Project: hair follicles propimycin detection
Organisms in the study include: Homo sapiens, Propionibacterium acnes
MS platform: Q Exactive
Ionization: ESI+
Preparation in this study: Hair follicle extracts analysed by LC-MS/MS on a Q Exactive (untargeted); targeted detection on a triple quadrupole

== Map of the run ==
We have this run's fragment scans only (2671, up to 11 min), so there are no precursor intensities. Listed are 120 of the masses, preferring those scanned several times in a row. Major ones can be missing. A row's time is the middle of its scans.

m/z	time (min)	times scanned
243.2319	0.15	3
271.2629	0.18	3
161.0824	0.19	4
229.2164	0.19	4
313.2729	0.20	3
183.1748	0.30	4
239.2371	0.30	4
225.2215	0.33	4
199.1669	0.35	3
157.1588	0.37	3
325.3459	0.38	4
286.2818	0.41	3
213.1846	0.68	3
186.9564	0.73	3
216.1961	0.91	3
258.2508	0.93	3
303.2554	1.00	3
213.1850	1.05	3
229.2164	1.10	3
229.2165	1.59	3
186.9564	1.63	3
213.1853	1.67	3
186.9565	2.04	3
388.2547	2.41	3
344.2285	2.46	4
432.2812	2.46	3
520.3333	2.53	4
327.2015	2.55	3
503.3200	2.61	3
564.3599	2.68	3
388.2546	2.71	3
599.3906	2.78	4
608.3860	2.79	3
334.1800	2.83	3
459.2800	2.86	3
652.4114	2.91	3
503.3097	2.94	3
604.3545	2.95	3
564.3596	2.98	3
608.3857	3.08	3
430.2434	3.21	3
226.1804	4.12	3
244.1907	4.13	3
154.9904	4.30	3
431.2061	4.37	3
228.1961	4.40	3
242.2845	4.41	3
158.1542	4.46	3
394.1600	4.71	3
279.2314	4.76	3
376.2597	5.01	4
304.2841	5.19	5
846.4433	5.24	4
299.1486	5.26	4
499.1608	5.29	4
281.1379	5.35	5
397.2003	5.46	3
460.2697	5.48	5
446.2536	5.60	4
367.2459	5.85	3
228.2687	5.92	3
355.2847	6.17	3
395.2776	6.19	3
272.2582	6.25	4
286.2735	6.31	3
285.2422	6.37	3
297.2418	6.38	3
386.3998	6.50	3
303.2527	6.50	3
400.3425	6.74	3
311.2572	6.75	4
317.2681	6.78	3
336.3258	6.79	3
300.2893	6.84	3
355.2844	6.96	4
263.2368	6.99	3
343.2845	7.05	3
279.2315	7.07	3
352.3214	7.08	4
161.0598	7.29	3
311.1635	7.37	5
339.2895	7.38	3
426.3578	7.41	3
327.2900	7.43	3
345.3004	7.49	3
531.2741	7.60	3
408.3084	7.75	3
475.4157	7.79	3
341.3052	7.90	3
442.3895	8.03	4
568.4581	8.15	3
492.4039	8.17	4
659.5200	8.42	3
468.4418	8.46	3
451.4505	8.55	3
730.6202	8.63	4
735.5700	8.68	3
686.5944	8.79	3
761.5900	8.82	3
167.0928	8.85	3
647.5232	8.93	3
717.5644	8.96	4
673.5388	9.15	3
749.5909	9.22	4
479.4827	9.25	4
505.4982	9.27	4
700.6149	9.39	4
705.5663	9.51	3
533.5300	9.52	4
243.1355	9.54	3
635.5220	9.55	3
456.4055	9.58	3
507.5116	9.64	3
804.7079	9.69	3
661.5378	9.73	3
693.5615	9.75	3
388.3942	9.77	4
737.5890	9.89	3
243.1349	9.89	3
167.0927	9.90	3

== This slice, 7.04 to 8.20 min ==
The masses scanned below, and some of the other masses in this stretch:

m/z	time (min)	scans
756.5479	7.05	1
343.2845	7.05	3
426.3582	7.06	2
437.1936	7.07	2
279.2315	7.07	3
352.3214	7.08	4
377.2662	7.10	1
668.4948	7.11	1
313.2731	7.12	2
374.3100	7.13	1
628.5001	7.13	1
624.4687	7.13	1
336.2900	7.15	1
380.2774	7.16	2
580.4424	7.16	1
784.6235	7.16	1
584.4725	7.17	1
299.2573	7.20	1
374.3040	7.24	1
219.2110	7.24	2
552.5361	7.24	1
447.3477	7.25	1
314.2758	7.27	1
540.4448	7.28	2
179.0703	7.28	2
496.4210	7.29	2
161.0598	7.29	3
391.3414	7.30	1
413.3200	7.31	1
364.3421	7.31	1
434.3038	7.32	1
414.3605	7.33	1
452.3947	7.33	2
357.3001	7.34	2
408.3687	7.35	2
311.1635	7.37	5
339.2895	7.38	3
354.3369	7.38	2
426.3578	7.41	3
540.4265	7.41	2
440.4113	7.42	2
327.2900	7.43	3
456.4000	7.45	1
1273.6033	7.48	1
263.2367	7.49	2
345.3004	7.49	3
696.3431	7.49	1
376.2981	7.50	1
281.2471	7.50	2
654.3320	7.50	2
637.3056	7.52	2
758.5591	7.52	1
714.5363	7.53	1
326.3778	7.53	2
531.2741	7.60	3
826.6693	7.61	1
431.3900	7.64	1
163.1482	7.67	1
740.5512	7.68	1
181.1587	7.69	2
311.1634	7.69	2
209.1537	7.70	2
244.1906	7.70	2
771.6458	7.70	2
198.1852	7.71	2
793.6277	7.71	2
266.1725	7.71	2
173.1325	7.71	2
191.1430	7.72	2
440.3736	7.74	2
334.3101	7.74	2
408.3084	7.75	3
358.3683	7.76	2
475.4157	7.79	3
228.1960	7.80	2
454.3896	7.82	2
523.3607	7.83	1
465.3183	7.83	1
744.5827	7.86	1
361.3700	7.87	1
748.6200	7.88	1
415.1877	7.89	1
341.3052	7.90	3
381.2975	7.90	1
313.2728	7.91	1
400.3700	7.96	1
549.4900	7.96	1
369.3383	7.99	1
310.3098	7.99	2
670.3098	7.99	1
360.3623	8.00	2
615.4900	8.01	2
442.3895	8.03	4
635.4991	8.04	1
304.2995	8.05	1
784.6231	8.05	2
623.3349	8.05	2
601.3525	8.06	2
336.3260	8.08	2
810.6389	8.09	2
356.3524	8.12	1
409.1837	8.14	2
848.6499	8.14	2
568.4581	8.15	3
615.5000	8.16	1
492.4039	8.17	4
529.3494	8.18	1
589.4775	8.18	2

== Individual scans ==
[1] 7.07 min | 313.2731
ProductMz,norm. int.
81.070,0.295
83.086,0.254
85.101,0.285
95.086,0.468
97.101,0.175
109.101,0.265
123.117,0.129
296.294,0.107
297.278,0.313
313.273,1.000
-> A weak lead: MG 16:0, C19H38O4, [M+H-H2O]+. Confidence 0.52.
Assigned peaks: 81.070 C6H9+; 83.086 C6H11+; 85.101 C6H13+; 95.086 C7H11+; 97.101 C7H13+; 109.101 C8H13+; 313.273 C19H37O3+ (precursor)

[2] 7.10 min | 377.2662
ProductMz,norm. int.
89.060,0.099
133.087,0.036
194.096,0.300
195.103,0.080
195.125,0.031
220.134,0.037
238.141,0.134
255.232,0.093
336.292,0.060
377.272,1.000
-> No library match. No confident formula. By mass alone: 89.060 C4H9O2+.

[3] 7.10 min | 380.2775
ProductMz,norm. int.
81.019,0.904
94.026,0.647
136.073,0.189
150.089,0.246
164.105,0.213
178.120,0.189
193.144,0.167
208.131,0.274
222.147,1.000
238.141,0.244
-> Ion C20H39NNaO4+, likely [M+Na]+ of C20H39NO4; structure open. Confidence 0.78.
Assigned peaks: 94.026 C3H5NNaO+; 136.073 C6H11NNaO+; 150.089 C7H13NNaO+; 164.105 C8H15NNaO+; 178.120 C9H17NNaO+; 193.144 C9H21O4+; 208.131 C10H19NNaO2+; 222.147 C11H21NNaO2+; 238.141 C11H21NNaO3+

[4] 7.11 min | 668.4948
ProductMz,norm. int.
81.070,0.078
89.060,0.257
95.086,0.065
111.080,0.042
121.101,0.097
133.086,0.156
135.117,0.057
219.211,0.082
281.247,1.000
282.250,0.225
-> Ion C34H70NO11+, likely [M+NH4]+ of C34H66O11; structure open. Confidence 0.78.
Possible structures for C34H66O11 [M+NH4]+ (probability): CCCCCCC=CCCCCCCCC(=O)OCCOCCOCCOCCOCCOCCOCCOCCOCCO (in silico), p=0.20; not listed, p=0.80
Assigned peaks: 81.070 C6H9+; 89.060 C4H9O2+; 95.086 C7H11+; 111.080 C7H11O+; 133.086 C6H13O3+; 219.211 C16H27+; 281.247 C18H33O2+

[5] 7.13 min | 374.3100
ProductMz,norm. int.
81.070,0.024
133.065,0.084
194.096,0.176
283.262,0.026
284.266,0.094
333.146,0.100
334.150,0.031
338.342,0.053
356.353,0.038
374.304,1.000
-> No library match. No confident formula. By mass alone: 81.070 C6H9+.

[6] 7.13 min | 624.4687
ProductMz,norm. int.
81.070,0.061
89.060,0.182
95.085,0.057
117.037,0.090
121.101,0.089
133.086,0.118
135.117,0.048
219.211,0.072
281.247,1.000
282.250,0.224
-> Ion C32H66NO10+, likely [M+NH4]+ of C32H62O10; structure open. Confidence 0.81.
Possible structures for C32H62O10 [M+NH4]+ (probability): CCCCCCC=CCCCCCCCC(=O)OCCOCCOCCOCCOCCOCCOCCOCCO (in silico), p=0.20; not listed, p=0.80
Assigned peaks: 81.070 C6H9+; 89.060 C4H9O2+; 95.085 C7H11+; 133.086 C6H13O3+; 219.211 C16H27+; 281.247 C18H33O2+

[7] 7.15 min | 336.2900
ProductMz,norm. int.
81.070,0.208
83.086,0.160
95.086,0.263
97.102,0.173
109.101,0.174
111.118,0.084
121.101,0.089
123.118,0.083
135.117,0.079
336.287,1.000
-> Level 4: C21H38NO2+.
Assigned peaks: 81.070 C6H9+; 83.086 C6H11+; 95.086 C7H11+; 97.102 C7H13+; 109.101 C8H13+; 336.287 C21H38NO2+ (precursor)

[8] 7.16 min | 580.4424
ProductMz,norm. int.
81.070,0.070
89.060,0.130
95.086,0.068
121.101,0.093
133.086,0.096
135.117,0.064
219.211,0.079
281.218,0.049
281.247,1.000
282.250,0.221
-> Ion C30H62NO9+, likely [M+NH4]+ of C30H58O9; structure open. Confidence 0.87.
Possible structures for C30H58O9 [M+NH4]+ (probability): CCCCCCC=CCCCCCCCC(=O)OCCOCCOCCOCCOCCOCCOCCO (in silico), p=0.20; not listed, p=0.80
Assigned peaks: 81.070 C6H9+; 89.060 C4H9O2+; 95.086 C7H11+; 133.086 C6H13O3+; 219.211 C16H27+; 281.247 C18H33O2+

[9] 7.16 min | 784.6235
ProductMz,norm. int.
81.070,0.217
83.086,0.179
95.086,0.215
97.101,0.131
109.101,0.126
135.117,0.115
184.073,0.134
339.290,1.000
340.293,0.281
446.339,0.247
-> Ion C45H87NO7P+, likely [M+H]+ of C45H86NO7P; structure open. Confidence 0.92. Class: Glycerophospholipids.
Assigned peaks: 81.070 C6H9+; 83.086 C6H11+; 95.086 C7H11+; 97.101 C7H13+; 109.101 C8H13+; 184.073 C5H15NO4P+; 339.290 C21H39O3+; 446.339 C24H49NO4P+

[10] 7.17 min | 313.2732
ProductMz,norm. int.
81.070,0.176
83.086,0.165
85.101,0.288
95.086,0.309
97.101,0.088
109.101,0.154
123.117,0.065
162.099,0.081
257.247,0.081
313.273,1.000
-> Likely the lipid MG 16:0 (C19H38O4, [M+H-H2O]+). Confidence 0.75.
Assigned peaks: 81.070 C6H9+; 83.086 C6H11+; 85.101 C6H13+; 95.086 C7H11+; 97.101 C7H13+; 109.101 C8H13+; 257.247 C16H33O2+; 313.273 C19H37O3+ (precursor)

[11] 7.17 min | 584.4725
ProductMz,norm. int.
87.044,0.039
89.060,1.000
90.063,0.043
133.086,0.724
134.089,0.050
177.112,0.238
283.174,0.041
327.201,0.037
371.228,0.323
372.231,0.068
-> [M+NH4]+ of C30H62O9; a weak lead is CCCCCCCCCCCCCCOCCOCCOCCOCCOCCOCCOCCOCCO or something close to it. Confidence 0.59. Class: Organooxygen compounds.
Assigned peaks: 89.060 C4H9O2+; 133.086 C6H13O3+; 177.112 C8H17O4+; 283.174 C12H27O7+; 371.228 C16H35O9+

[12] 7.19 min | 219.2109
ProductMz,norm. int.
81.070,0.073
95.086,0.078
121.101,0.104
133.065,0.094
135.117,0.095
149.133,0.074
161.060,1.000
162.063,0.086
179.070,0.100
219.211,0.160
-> Ion formula C16H27+; adduct and structure open. A better scan would help confirm this. Much of the strong signal is not assigned to this ion.

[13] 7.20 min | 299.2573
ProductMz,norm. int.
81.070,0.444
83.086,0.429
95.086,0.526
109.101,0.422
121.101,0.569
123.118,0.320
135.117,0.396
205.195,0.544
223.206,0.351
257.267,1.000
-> Best ion formula, uncertain: C18H35O3+. A better scan would help confirm this. Confidence 0.89.
Possible structures for C18H34O3 [M+H]+ (probability): 2-hydroxybutyl (Z)-tetradec-9-enoate, CCCCC=CCCCCCCCC(=O)OCC(O)CC, p=0.21; 1-hydroxybutan-2-yl (Z)-tetradec-9-enoate, CCCCC=CCCCCCCCC(=O)OC(CC)CO, p=0.05; not listed, p=0.74
Assigned peaks: 81.070 C6H9+; 83.086 C6H11+; 95.086 C7H11+; 109.101 C8H13+; 205.195 C15H25+; 223.206 C15H27O+

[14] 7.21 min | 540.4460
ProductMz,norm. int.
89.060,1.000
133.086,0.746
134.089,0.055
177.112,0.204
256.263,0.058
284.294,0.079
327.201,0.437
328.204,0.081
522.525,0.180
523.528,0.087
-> [M+NH4]+ of C28H58O8; a weak lead is CCCCCCCCCCCCCCOCCOCCOCCOCCOCCOCCOCCO or something close to it. Confidence 0.58.
Assigned peaks: 256.263 C16H34NO+; 284.294 C18H38NO+; 327.201 C14H31O8+

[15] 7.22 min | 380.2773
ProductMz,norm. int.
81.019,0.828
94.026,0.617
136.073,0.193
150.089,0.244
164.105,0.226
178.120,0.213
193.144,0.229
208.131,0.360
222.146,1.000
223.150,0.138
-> Ion C20H39NNaO4+, likely [M+Na]+ of C20H39NO4; structure open. Confidence 0.78.
Assigned peaks: 94.026 C3H5NNaO+; 136.073 C6H11NNaO+; 150.089 C7H13NNaO+; 164.105 C8H15NNaO+; 178.120 C9H17NNaO+; 193.144 C9H21O4+; 208.131 C10H19NNaO2+; 222.146 C11H21NNaO2+

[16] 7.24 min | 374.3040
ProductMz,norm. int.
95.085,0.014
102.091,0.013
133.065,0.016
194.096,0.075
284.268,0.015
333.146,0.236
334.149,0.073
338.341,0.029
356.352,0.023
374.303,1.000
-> Ion formula C22H41NNaO2+; adduct and structure open. Another ion of the same compound would help confirm this.

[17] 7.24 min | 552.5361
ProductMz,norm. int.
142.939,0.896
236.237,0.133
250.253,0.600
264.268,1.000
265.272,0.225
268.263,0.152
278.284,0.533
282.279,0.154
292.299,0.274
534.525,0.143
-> [M+H]+ of Cer 35:1;O2, C35H69NO3 (rule-based lipid annotation).
Assigned peaks: 236.237 C16H30N+; 250.253 C17H32N+; 264.268 C18H34N+; 268.263 C17H34NO+; 278.284 C19H36N+; 282.279 C18H36NO+; 292.299 C20H38N+; 534.525 C35H68NO2+

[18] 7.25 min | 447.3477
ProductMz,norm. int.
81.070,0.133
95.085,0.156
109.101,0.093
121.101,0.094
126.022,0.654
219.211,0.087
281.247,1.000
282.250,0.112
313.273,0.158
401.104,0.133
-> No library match. No confident formula. By mass alone: 109.101 C8H13+, 95.085 C7H11+, 81.070 C6H9+.

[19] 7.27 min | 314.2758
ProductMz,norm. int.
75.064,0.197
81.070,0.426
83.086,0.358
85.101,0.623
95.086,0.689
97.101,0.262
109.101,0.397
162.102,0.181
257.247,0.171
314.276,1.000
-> Best ion formula, uncertain: C19H37O3+. What was isolated is the M+1 isotope of that ion. Confidence 0.80.

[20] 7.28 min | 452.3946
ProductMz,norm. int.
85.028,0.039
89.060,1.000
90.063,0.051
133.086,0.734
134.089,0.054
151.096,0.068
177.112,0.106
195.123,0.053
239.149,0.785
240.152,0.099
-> Likely CCCCCCCCCCCCCCOCCOCCOCCOCCOCCO or a close isomer (C24H50O6, [M+NH4]+). Confidence 0.74. Class: Organooxygen compounds.
Assigned peaks: 151.096 C6H15O4+; 195.123 C8H19O5+; 239.149 C10H23O6+

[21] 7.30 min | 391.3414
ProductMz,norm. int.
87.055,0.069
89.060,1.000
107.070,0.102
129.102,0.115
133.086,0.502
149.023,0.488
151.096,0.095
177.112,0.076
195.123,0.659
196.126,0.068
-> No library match. Candidate ion formulas, none certain: C22H47O5+, score 0.52. Top candidate: [M+H]+ of C22H46O5. Under C22H47O5+: assigned ions: 195.123 C8H19O5+, 151.096 C6H15O4+, 107.070 C4H11O3+.

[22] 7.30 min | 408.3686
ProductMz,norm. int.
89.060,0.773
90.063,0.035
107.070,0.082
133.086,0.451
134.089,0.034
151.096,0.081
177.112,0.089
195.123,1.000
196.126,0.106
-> [M+NH4]+ of C22H46O5; a weak lead is 2-[2-[2-(2-tetradecoxyethoxy)ethoxy]ethoxy]ethanol, CCCCCCCCCCCCCCOCCOCCOCCOCCO or something close to it. Confidence 0.64. Class: Organooxygen compounds.
Assigned peaks: 107.070 C4H11O3+; 151.096 C6H15O4+; 195.123 C8H19O5+

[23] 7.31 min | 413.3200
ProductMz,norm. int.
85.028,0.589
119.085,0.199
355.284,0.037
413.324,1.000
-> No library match. Candidate ion formulas, none certain: C23H45N2O2S+, score 0.15. By mass alone: 119.085 C9H11+, 85.028 C4H5O2+.

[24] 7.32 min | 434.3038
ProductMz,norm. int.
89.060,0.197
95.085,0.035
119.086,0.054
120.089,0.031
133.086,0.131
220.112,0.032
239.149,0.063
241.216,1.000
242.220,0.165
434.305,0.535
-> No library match. Candidate ion formulas, none certain: C22H45NO5P+, score 0.34. By mass alone: 119.086 C9H11+, 89.060 C4H9O2+.

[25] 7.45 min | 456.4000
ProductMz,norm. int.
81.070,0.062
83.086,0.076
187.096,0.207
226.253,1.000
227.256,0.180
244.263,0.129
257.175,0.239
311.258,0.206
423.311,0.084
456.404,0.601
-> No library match. No confident formula. By mass alone: 83.086 C6H11+, 81.070 C6H9+.

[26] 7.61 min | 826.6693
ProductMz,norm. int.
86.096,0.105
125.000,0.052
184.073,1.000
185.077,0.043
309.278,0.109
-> Level 3: PC O-40:3 | C48H92NO7P | [M+H]+.
Assigned peaks: 86.096 C5H12N+; 125.000 C2H6O4P+; 184.073 C5H15NO4P+; 309.278 C20H37O2+

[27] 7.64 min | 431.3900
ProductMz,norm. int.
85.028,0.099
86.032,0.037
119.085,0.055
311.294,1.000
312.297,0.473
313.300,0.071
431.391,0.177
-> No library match. No confident formula. By mass alone: 119.085 C9H11+, 85.028 C4H5O2+.

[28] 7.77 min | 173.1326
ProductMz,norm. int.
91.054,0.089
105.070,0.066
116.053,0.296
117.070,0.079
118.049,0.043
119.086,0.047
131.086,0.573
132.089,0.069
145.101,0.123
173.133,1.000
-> Ion formula C13H17+; adduct and structure open. Confidence 0.98.
Assigned peaks: 91.054 C7H7+; 105.070 C8H9+; 117.070 C9H9+; 119.086 C9H11+; 131.086 C10H11+; 145.101 C11H13+; 173.133 C13H17+ (precursor)

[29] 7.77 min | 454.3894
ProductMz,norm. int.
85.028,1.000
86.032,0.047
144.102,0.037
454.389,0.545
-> acylcarnitine; CAR 20:1; C27H51NO4; [M+H]+. The chain is known only by its carbons and double bonds.
Assigned peaks: 85.028 C4H5O2+; 454.389 C27H52NO4+ (precursor)

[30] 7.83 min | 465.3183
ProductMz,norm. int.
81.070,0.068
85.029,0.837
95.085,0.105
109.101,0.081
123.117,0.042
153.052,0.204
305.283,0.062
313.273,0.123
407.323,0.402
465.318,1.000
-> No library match. No confident formula. By mass alone: 109.101 C8H13+, 95.085 C7H11+, 85.029 C4H5O2+, 81.070 C6H9+.

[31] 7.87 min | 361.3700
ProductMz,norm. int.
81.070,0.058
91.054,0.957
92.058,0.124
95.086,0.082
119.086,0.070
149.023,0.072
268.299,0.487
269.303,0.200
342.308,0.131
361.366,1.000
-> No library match. No confident formula. By mass alone: 119.086 C9H11+, 95.086 C7H11+, 91.054 C7H7+, 81.070 C6H9+.

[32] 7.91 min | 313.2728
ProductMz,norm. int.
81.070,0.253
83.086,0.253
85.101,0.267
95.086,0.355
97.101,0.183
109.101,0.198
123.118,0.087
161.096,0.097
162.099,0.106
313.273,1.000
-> Ion formula C19H37O3+; adduct and structure open. May be an in-source fragment. Confidence 1.00.
Assigned peaks: 81.070 C6H9+; 83.086 C6H11+; 85.101 C6H13+; 95.086 C7H11+; 97.101 C7H13+; 109.101 C8H13+; 313.273 C19H37O3+ (precursor)

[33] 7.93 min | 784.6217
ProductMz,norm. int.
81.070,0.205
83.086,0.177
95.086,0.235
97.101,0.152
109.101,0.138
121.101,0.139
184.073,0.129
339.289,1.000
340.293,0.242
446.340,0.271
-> Ion C45H87NO7P+, likely [M+H]+ of C45H86NO7P; structure open. Confidence 0.92. Class: Glycerophospholipids.
Assigned peaks: 81.070 C6H9+; 83.086 C6H11+; 95.086 C7H11+; 97.101 C7H13+; 109.101 C8H13+; 184.073 C5H15NO4P+; 339.289 C21H39O3+; 446.340 C24H49NO4P+

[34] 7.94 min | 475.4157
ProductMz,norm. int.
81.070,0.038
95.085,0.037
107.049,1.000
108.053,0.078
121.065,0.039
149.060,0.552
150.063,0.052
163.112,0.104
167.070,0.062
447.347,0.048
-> [M+H]+ of C31H54O3; a weak lead is octadecyl 3-(3-tert-butyl-4-hydroxyphenyl)propanoate, CCCCCCCCCCCCCCCCCCOC(=O)CCc1ccc(O)c(C(C)(C)C)c1 or something close to it. Confidence 0.70. Class: Fatty Acyls.
Assigned peaks: 107.049 C7H7O+; 149.060 C9H9O2+; 163.112 C11H15O+; 167.070 C9H11O3+

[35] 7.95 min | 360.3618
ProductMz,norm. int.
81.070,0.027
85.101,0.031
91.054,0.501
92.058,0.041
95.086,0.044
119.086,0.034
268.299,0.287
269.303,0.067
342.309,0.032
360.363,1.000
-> Cetalkonium, CCCCCCCCCCCCCCCC[N+](C)(C)Cc1ccccc1 or a close isomer (C25H46N, [M]+). Confidence 0.93. Class: Benzene and substituted derivatives.
Assigned peaks: 81.070 C6H9+; 85.101 C6H13+; 91.054 C7H7+; 95.086 C7H11+; 119.086 C9H11+; 268.299 C18H38N+; 360.363 C25H46N+ (precursor)

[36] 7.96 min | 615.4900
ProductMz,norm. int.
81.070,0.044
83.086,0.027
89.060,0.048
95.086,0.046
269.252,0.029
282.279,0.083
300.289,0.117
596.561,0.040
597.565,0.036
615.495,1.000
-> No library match. No confident formula. By mass alone: 95.086 C7H11+, 89.060 C4H9O2+, 83.086 C6H11+, 81.070 C6H9+.

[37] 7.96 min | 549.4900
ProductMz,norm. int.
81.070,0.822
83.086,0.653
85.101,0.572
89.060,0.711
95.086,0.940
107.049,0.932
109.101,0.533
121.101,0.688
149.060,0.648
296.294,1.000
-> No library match. No confident formula. By mass alone: 109.101 C8H13+, 95.086 C7H11+, 89.060 C4H9O2+, 85.101 C6H13+, 83.086 C6H11+, 81.070 C6H9+.

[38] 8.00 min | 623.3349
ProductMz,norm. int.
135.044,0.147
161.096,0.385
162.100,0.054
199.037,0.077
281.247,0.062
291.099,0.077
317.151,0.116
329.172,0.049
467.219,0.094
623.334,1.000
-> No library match. No confident formula.

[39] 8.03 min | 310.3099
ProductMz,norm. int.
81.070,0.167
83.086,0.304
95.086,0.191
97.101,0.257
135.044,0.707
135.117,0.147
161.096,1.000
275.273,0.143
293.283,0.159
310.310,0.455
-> Best ion formula, uncertain: C20H40NO+.

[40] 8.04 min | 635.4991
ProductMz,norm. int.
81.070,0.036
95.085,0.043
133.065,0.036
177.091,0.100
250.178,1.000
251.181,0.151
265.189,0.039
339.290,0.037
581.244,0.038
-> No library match. Candidate ion formulas, none certain: C37H67N2O6+, score 0.24.

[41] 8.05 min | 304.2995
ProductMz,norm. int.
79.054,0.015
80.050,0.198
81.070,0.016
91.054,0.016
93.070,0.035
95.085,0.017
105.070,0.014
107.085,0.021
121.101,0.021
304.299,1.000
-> Likely Cetylpyridinium, CCCCCCCCCCCCCCCC[n+]1ccccc1 or a close isomer (C21H38N, [M]+). Confidence 0.88. Class: Pyridines and derivatives.
Assigned peaks: 79.054 C6H7+; 80.050 C5H6N+; 81.070 C6H9+; 91.054 C7H7+; 93.070 C7H9+; 95.085 C7H11+; 105.070 C8H9+; 107.085 C8H11+; 304.299 C21H38N+ (precursor)

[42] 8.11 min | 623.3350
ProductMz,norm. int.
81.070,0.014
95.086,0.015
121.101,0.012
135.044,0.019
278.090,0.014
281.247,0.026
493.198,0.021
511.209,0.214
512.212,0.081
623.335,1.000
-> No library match. No confident formula. By mass alone: 95.086 C7H11+, 81.070 C6H9+.

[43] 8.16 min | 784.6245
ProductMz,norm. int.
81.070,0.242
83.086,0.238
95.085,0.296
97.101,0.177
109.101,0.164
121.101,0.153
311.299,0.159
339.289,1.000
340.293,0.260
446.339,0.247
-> Ion C45H87NO7P+, likely [M+H]+ of C45H86NO7P; structure open. Confidence 0.92. Class: Glycerophospholipids.
Assigned peaks: 81.070 C6H9+; 83.086 C6H11+; 95.085 C7H11+; 97.101 C7H13+; 109.101 C8H13+; 339.289 C21H39O3+; 446.339 C24H49NO4P+

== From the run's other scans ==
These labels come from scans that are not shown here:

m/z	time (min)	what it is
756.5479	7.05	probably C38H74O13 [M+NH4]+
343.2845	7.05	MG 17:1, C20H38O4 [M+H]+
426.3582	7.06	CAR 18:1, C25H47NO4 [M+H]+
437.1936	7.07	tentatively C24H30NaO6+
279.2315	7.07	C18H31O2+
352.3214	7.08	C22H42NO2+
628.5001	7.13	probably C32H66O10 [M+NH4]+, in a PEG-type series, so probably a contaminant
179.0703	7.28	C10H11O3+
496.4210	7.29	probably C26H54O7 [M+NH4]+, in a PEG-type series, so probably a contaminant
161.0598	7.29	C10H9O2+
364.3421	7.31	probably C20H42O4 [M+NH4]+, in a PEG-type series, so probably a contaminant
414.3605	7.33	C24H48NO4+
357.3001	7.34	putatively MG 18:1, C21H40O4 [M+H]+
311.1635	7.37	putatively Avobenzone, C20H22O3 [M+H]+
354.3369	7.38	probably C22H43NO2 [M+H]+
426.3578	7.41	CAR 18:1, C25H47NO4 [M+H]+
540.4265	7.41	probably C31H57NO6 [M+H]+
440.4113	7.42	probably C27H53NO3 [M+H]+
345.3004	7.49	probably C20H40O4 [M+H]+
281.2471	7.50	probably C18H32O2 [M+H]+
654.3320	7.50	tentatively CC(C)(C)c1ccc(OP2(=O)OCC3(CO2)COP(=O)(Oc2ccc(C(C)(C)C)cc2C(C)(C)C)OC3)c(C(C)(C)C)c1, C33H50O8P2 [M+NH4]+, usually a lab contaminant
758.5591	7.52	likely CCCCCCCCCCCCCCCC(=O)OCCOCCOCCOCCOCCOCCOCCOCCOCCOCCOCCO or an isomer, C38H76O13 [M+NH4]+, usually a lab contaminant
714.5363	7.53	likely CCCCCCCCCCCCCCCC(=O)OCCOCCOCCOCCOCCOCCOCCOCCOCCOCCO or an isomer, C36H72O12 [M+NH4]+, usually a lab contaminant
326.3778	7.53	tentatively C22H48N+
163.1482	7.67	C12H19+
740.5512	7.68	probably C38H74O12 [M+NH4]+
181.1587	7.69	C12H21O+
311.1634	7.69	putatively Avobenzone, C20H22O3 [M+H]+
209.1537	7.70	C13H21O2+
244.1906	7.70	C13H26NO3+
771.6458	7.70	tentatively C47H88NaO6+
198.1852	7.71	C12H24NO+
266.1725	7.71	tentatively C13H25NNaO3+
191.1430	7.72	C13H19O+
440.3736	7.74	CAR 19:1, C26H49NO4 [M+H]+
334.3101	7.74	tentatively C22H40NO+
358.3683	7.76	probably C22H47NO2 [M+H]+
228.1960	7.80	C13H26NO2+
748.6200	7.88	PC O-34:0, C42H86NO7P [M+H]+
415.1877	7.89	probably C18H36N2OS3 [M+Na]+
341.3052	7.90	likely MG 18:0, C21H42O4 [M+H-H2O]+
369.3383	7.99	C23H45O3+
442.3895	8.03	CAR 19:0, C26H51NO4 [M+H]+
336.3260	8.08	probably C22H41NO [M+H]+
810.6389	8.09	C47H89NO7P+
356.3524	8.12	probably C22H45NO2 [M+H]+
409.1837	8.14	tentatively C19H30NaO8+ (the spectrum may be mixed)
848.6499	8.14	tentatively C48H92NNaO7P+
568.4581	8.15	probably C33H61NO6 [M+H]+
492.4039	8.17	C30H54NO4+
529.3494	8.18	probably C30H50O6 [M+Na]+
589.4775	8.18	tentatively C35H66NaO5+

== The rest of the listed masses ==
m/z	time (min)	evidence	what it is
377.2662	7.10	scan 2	unknown
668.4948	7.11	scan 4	probably C34H66O11 [M+NH4]+
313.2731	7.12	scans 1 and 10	likely MG 16:0, C19H38O4 [M+H-H2O]+
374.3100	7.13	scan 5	unknown
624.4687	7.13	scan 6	probably C32H62O10 [M+NH4]+
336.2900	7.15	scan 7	C21H38NO2+
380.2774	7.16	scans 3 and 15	probably C20H39NO4 [M+Na]+
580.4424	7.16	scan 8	probably C30H58O9 [M+NH4]+
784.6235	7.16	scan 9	probably C45H86NO7P [M+H]+
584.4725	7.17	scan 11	tentatively CCCCCCCCCCCCCCOCCOCCOCCOCCOCCOCCOCCOCCO or an isomer, C30H62O9 [M+NH4]+, usually a lab contaminant
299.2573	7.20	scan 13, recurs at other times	tentatively C18H35O3+ (perhaps background, or a peak's tail)
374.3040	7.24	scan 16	probably C22H41NNaO2+
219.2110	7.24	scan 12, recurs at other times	probably C16H27+ (the spectrum may be mixed) (perhaps background, or a peak's tail)
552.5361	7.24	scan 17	Cer 35:1;O2, C35H69NO3 [M+H]+
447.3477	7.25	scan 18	unknown
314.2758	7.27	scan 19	perhaps an isotope peak of C19H37O3+
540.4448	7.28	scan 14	tentatively CCCCCCCCCCCCCCOCCOCCOCCOCCOCCOCCOCCO or an isomer, C28H58O8 [M+NH4]+, usually a lab contaminant
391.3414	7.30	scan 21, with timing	probably [M+H]+ of the molecule that gives 408.3687 (C22H46O5), usually a lab contaminant
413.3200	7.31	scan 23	unknown
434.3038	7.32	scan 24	unknown
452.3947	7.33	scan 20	likely CCCCCCCCCCCCCCOCCOCCOCCOCCOCCO or an isomer, C24H50O6 [M+NH4]+, usually a lab contaminant
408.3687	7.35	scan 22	tentatively 2-[2-[2-(2-tetradecoxyethoxy)ethoxy]ethoxy]ethanol or an isomer, C22H46O5 [M+NH4]+, usually a lab contaminant
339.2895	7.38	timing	probably [M+H-H2O]+ of the molecule that gives 357.3001 (putatively MG 18:1)
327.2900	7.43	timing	probably [M+H-H2O]+ of the molecule that gives 345.3004 (C20H40O4)
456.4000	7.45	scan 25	unknown
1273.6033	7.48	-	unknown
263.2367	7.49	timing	probably [M+H-H2O]+ of the molecule that gives 281.2471 (C18H32O2)
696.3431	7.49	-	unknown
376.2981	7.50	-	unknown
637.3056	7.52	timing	probably [M+H]+ of the molecule that gives 654.3320 (C33H50O8P2), usually a lab contaminant
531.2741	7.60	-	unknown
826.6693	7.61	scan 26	PC O-40:3, C48H92NO7P [M+H]+
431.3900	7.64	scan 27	unknown
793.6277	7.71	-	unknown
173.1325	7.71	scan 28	C13H17+
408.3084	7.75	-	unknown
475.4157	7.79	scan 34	tentatively octadecyl 3-(3-tert-butyl-4-hydroxyphenyl)propanoate or an isomer, C31H54O3 [M+H]+, usually a lab contaminant
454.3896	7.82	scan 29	CAR 20:1, C27H51NO4 [M+H]+
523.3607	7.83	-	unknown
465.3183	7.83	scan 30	unknown
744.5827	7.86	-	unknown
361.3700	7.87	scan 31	unknown
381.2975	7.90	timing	probably [M+Na]+ of the molecule that gives 341.3052 (likely MG 18:0)
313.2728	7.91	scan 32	C19H37O3+
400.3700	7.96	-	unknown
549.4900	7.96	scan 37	unknown
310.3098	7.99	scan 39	tentatively C20H40NO+
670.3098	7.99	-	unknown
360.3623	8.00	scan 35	Cetalkonium or an isomer, C25H46N [M]+, usually a lab contaminant
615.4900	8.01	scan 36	unknown
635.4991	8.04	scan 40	unknown
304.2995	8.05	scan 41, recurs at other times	likely Cetylpyridinium or an isomer, C21H38N [M]+, usually a lab contaminant (perhaps background, or a peak's tail)
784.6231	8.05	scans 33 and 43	probably C45H86NO7P [M+H]+
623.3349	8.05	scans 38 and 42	unknown
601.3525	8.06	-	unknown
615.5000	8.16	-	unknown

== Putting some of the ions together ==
- At 7.34 min, 2 masses probably come from one molecule, putatively MG 18:1 (C21H40O4): 357.3001 [M+H]+ and 339.2895 [M+H-H2O]+.
- At 7.35 min, 2 masses probably come from one molecule, tentatively 2-[2-[2-(2-tetradecoxyethoxy)ethoxy]ethoxy]ethanol or an isomer (C22H46O5), usually a lab contaminant: 408.3687 [M+NH4]+ and 391.3414 [M+H]+.
- At 7.49 min, 2 masses probably come from one molecule, C20H40O4: 345.3004 [M+H]+ and 327.2900 [M+H-H2O]+.
- At 7.50 min, 2 masses probably come from one molecule, C18H32O2: 281.2471 [M+H]+ and 263.2367 [M+H-H2O]+.
- At 7.50 min, 2 masses probably come from one molecule, tentatively CC(C)(C)c1ccc(OP2(=O)OCC3(CO2)COP(=O)(Oc2ccc(C(C)(C)C)cc2C(C)(C)C)OC3)c(C(C)(C)C)c1 (C33H50O8P2), usually a lab contaminant: 654.3320 [M+NH4]+ and 637.3056 [M+H]+.
- At 7.90 min, 2 masses probably come from one molecule, likely MG 18:0 (C21H42O4): 341.3052 [M+H-H2O]+ and 381.2975 [M+Na]+.